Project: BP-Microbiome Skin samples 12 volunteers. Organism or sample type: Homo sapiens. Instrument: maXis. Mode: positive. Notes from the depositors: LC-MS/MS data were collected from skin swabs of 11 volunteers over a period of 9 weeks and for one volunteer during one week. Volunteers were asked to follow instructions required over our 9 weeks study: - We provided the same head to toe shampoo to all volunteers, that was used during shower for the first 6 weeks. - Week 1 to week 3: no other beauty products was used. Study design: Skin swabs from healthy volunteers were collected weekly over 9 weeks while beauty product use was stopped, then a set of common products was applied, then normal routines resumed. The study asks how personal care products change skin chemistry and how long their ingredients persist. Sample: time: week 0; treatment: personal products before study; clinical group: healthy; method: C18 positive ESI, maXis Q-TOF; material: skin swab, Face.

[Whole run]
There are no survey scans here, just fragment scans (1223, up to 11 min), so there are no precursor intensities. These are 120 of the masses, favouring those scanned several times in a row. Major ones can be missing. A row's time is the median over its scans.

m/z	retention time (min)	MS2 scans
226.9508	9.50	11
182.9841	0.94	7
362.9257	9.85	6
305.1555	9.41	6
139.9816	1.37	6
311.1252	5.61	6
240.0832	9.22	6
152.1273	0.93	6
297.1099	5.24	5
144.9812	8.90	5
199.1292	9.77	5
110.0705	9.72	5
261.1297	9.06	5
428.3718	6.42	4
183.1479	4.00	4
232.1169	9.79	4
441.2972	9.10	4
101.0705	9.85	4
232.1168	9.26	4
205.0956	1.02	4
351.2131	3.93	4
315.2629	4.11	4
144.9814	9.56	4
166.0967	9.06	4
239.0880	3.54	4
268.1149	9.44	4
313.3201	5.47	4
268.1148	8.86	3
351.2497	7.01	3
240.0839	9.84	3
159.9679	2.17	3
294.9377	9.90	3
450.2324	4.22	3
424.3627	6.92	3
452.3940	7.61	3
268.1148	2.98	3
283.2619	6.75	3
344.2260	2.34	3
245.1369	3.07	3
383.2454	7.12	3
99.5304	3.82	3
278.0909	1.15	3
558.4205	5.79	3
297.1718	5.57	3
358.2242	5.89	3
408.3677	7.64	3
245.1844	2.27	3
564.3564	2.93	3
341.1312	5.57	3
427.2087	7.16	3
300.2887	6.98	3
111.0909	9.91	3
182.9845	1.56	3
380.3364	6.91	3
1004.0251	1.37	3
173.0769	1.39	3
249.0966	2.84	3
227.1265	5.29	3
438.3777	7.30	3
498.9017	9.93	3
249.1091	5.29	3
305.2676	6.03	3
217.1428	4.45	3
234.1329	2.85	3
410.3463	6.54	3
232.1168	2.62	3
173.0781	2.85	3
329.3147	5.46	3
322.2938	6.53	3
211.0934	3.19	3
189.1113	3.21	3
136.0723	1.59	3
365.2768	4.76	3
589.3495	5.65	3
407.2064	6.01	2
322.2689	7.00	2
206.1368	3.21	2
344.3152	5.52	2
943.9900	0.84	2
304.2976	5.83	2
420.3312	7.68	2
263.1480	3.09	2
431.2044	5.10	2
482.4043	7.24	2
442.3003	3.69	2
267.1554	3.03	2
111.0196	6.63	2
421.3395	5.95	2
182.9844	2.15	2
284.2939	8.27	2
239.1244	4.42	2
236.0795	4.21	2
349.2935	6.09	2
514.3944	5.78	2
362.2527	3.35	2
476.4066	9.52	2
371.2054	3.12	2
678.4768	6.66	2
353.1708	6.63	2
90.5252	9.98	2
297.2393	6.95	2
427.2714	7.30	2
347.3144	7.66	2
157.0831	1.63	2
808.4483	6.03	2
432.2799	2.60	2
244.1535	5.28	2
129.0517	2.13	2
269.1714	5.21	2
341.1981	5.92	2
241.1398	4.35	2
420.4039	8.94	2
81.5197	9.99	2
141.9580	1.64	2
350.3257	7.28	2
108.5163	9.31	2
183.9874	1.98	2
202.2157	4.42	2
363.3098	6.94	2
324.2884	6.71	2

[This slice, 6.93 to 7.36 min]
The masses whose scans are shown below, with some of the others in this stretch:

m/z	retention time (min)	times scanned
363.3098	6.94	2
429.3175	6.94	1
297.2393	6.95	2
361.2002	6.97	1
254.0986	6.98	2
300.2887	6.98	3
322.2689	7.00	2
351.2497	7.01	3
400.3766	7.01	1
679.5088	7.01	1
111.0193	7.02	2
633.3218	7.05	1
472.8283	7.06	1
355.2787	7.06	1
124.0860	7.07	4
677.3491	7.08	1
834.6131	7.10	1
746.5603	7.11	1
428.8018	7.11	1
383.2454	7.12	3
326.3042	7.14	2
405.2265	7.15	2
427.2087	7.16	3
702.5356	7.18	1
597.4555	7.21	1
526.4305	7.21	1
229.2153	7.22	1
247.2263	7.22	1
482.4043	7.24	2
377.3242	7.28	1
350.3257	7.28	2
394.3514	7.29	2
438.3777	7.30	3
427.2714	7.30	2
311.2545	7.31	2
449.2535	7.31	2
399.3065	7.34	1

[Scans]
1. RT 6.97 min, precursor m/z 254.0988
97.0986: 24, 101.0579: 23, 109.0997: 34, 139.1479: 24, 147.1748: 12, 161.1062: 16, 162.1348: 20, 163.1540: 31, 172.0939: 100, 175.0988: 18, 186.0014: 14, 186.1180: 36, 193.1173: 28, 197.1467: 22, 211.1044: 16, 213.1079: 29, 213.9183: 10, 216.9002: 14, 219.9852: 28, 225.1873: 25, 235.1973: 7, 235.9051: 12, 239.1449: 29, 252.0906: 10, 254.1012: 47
Formula: undetermined. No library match.

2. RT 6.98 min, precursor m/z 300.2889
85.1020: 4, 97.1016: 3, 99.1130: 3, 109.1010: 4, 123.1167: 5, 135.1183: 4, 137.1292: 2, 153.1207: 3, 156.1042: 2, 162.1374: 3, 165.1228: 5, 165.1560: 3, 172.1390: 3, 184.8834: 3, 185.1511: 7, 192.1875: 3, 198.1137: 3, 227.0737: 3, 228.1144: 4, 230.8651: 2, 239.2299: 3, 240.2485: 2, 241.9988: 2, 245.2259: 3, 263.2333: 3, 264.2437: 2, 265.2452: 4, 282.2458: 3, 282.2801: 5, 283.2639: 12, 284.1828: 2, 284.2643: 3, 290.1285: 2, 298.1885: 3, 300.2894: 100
[M+H]+ of C18H37NO2; a weak lead is Palmitoylethanolamide, CCCCCCCCCCCCCCCC(=O)NCCO or something close to it.

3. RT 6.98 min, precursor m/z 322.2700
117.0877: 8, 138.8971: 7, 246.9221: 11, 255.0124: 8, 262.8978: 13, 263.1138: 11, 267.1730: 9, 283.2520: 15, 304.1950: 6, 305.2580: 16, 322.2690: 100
Elutes with scan 2, and together they fit one molecule, C18H37NO2, as [M+H]+ there and [M+Na]+ here. The ion is then C18H37NNaO2+.

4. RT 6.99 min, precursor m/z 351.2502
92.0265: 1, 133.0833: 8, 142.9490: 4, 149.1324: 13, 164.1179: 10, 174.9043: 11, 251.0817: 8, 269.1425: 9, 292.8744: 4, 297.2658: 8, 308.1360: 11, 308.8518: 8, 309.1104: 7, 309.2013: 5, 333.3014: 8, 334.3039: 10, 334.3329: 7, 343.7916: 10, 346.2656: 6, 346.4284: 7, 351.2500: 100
The ion is C19H36NaO4+. This ion alone may not settle the call.

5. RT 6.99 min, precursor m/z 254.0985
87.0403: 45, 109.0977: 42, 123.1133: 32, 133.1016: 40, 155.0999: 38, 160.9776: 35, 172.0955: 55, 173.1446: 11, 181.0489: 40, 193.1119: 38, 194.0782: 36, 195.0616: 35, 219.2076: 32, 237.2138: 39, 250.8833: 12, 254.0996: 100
Ion formula probably C10H17NNaO5+. This scan alone may not settle the call. Confidence 0.68.
Peak formulas, by exact mass: 254.0996 = C10H17NNaO5+ (precursor) | 195.0616 = C8H12NaO4+ loss of C2H5NO | 194.0782 = C8H13NNaO3+ loss of C2H4O2 | 181.0489 = C9H9O4+ | 133.1016 = C10H13+
Ranked candidates for C10H17NO5 [M+Na]+: 2-[acetyl(2-acetyloxyethyl)amino]ethyl acetate, CC(=O)OCCN(CCOC(C)=O)C(C)=O: 0.29 | none of these: 0.71

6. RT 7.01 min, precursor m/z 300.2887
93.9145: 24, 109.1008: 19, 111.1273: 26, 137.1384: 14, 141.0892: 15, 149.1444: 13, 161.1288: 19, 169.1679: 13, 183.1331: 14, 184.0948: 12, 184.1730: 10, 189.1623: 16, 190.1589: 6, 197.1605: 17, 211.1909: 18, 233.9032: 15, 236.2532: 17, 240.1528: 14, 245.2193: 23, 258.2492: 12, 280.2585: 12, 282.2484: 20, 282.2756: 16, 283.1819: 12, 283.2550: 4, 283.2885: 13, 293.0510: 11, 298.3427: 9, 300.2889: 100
Ion formula probably C18H38NO2+. Much of the strong signal is not assigned to this ion.

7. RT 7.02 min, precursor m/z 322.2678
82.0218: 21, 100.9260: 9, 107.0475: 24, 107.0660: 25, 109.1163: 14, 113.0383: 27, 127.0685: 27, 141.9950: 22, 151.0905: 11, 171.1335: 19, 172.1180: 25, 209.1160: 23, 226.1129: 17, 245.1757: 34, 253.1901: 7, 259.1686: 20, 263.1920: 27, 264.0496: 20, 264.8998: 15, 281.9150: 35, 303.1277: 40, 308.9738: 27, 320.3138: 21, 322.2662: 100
Appears at about the same time as scan 2, and together they fit one molecule, C18H37NO2, as [M+H]+ there and [M+Na]+ here. Going by this scan only: Losses from the precursor: C3H9N to 263.1920. Fragments with one fitting formula: 113.0383 C9H5+. Formula: undetermined. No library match.

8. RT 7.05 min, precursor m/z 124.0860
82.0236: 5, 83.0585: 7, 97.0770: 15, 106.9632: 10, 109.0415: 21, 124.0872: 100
Ion formula probably C6H10N3+. This scan alone may not settle the call.

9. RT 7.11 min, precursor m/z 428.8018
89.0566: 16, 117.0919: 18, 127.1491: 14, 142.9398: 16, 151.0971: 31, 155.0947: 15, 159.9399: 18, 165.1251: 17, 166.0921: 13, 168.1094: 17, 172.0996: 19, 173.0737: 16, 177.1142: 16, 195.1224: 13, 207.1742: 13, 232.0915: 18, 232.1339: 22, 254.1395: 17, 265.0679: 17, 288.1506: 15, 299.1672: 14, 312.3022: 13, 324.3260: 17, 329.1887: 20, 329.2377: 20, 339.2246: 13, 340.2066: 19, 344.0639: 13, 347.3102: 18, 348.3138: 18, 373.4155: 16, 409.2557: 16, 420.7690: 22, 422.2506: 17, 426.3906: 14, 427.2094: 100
Fragments with one fitting formula: 127.1491 C9H19+, 117.0919 C6H13O2+. Formula: undetermined. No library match.

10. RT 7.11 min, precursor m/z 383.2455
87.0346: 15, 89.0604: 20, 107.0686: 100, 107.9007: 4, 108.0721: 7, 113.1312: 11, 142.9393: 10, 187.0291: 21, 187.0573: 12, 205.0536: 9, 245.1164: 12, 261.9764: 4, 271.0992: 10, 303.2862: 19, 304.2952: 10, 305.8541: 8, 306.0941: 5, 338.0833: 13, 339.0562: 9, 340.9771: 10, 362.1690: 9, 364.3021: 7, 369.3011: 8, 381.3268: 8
Losses from the precursor: SO3 to 303.2862. Fragments with one fitting formula: 113.1312 C8H17+, 89.0604 C4H9O2+. Possible markers: 89.0604 (polyethylene glycol unit). Formula: undetermined. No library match.

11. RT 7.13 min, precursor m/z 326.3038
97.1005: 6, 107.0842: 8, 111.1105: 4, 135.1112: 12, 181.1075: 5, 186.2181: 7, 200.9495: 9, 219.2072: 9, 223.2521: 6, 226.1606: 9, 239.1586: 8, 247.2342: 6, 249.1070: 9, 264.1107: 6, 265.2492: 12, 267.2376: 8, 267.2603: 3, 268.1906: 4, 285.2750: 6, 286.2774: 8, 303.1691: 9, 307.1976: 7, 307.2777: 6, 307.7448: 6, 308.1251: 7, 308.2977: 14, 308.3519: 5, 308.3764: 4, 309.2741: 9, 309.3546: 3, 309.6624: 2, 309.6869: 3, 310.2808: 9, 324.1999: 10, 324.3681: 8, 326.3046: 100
Ion formula probably C20H40NO2+.

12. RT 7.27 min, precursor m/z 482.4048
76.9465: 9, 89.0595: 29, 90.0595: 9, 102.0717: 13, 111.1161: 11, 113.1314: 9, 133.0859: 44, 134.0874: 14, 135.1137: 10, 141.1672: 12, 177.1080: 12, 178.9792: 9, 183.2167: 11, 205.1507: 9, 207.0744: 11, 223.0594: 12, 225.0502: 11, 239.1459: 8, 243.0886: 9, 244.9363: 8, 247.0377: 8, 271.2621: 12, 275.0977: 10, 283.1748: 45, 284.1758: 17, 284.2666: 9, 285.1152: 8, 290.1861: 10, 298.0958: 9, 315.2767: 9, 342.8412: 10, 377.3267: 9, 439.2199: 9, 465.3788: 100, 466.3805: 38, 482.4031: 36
Likely formula C25H52O7 ([M+NH4]+, ion C25H56NO7+). This scan alone may not settle the call. Confidence 0.84.
Peak formulas, by exact mass: 482.4031 = C25H56NO7+ (precursor) | 465.3788 = C25H53O7+ loss of NH3 | 377.3267 = C21H45O5+ loss of C4H11NO2 | 283.1748 = C12H27O7+ loss of C13H29N | 113.1314 = C8H17+ | 111.1161 = C8H15+
Ranked candidates for C25H52O7 [M+NH4]+: CCCCCCCCCCCCCOCCOCCOCCOCCOCCOCCO: 0.27 | CC(C)CCCCCCCCCCOCCOCCOCCOCCOCCOCCO: 0.12 | none of these: 0.61

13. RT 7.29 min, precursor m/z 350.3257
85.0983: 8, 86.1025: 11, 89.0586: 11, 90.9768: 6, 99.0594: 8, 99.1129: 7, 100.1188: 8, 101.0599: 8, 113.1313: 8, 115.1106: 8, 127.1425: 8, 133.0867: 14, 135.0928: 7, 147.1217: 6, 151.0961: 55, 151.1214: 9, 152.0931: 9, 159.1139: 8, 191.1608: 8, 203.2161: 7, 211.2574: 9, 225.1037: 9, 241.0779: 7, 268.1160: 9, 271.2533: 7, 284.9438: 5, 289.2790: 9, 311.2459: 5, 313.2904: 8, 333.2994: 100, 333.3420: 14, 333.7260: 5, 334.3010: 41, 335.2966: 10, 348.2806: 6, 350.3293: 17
Ion formula probably C19H44NO4+. Confidence 0.58.
Peak formulas, by exact mass: 350.3293 = C19H44NO4+ (precursor) | 333.2994 = C19H41O4+ loss of NH3 | 151.0961 = C6H15O4+ loss of C13H29N | 115.1106 = C7H15O+ | 113.1313 = C8H17+ | 101.0599 = C5H9O2+
Ranked candidates for C19H40O4 [M+NH4]+: 2-[2-(2-tridecoxyethoxy)ethoxy]ethanol, CCCCCCCCCCCCCOCCOCCOCCO: 0.44 | none of these: 0.56

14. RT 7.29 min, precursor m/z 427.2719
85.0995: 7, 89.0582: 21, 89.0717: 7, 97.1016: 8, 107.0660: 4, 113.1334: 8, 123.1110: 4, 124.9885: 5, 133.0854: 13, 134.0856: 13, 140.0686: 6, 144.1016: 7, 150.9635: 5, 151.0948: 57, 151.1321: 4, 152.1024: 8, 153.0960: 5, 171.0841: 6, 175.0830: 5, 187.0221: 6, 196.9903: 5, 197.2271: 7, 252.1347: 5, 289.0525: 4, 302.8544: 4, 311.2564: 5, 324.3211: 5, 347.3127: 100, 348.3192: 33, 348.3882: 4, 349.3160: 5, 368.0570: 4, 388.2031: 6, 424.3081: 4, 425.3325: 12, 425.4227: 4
[M+H]+ of C20H42O7S; probably 2-[2-(2-tetradecoxyethoxy)ethoxy]ethyl hydrogen sulfate, CCCCCCCCCCCCCCOCCOCCOCCOS(=O)(=O)O or a near isomer. Confidence 0.71.
Peak formulas, by exact mass: 347.3127 = C20H43O4+ loss of SO3 | 311.2564 = C19H35O3+ | 197.2271 = C14H29+ | 171.0841 = C9H15OS+ | 151.0948 = C6H15O4+ | 133.0854 = C6H13O3+ | 113.1334 = C8H17+ | 97.1016 = C7H13+ | 89.0582 = C4H9O2+

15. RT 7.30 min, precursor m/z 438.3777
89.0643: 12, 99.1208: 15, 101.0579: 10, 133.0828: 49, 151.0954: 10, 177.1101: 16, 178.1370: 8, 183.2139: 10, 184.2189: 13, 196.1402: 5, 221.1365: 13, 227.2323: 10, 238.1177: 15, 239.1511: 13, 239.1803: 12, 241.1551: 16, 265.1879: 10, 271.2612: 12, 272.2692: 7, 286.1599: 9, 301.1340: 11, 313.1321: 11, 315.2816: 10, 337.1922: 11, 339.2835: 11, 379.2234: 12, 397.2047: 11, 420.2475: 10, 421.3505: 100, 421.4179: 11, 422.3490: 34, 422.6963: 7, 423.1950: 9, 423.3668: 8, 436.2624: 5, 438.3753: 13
Ion formula probably C23H52NO6+. This ion alone may not settle the call.

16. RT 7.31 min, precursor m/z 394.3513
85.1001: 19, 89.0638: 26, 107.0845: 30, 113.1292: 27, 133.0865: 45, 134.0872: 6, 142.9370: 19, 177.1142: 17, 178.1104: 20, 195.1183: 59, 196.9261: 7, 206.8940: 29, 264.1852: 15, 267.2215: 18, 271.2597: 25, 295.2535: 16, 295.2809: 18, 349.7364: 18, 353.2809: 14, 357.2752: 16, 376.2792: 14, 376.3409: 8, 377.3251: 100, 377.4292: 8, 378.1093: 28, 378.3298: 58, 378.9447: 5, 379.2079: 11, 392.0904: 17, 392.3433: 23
Ion formula probably C21H48NO5+. Much of the strong signal is not assigned to this ion.

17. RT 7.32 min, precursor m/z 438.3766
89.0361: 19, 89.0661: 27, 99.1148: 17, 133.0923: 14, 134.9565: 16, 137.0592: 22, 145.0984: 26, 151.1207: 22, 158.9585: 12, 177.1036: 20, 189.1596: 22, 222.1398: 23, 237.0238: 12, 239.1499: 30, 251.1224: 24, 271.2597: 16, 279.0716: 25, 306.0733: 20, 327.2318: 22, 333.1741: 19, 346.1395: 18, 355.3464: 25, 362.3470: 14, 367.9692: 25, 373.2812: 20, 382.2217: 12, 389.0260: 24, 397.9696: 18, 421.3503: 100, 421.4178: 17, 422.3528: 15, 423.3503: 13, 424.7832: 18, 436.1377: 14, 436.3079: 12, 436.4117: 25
Ion formula probably C23H52NO6+. This scan alone may not settle the call. Much of the strong signal is not assigned to this ion.

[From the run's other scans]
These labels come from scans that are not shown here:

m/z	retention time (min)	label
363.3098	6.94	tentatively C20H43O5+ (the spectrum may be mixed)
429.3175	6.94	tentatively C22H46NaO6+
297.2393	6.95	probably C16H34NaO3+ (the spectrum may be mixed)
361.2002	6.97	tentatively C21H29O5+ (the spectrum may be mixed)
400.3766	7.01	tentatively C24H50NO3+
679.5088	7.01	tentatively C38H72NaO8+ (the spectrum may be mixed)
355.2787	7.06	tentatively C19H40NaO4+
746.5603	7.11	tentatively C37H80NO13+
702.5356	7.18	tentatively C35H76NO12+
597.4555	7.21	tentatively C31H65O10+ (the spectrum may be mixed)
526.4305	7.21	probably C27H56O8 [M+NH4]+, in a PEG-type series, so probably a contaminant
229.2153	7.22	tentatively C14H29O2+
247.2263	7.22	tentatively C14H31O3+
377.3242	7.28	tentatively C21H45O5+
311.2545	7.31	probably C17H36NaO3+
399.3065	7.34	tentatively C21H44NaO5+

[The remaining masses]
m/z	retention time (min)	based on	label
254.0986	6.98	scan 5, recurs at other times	tentatively C10H17NNaO5+ (perhaps background, or a peak's tail)
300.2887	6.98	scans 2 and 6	tentatively Palmitoylethanolamide or an isomer, C18H37NO2 [M+H]+
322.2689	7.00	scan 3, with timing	probably [M+Na]+ of the molecule that gives 300.2887 (tentatively Palmitoylethanolamide or an isomer)
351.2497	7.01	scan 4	probably C19H36NaO4+
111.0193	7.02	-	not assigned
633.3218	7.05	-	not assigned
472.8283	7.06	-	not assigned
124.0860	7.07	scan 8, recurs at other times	tentatively C6H10N3+ (perhaps background, or a peak's tail)
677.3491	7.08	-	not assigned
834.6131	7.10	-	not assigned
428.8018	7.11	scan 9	not assigned
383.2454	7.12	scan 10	not assigned
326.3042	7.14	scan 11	tentatively C20H40NO2+
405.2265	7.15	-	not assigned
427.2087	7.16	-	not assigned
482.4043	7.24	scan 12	probably C25H52O7 [M+NH4]+, in a PEG-type series, so probably a contaminant
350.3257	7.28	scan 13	tentatively C19H44NO4+, in a PEG-type series, so probably a contaminant
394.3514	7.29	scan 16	tentatively C21H48NO5+ (the spectrum may be mixed), in a PEG-type series, so probably a contaminant
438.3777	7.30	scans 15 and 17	tentatively C23H52NO6+, in a PEG-type series, so probably a contaminant
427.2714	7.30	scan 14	likely 2-[2-(2-tetradecoxyethoxy)ethoxy]ethyl hydrogen sulfate or an isomer, C20H42O7S [M+H]+, usually a lab contaminant
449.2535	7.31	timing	probably [M+Na]+ of the molecule that gives 427.2714 (C20H42O7S), usually a lab contaminant

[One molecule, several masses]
- At 6.98 min, 2 masses probably come from one molecule, tentatively Palmitoylethanolamide or an isomer (C18H37NO2): 300.2887 [M+H]+ and 322.2689 [M+Na]+.
- At 7.30 min, 2 masses probably come from one molecule, likely 2-[2-(2-tetradecoxyethoxy)ethoxy]ethyl hydrogen sulfate or an isomer (C20H42O7S), usually a lab contaminant: 427.2714 [M+H]+ and 449.2535 [M+Na]+.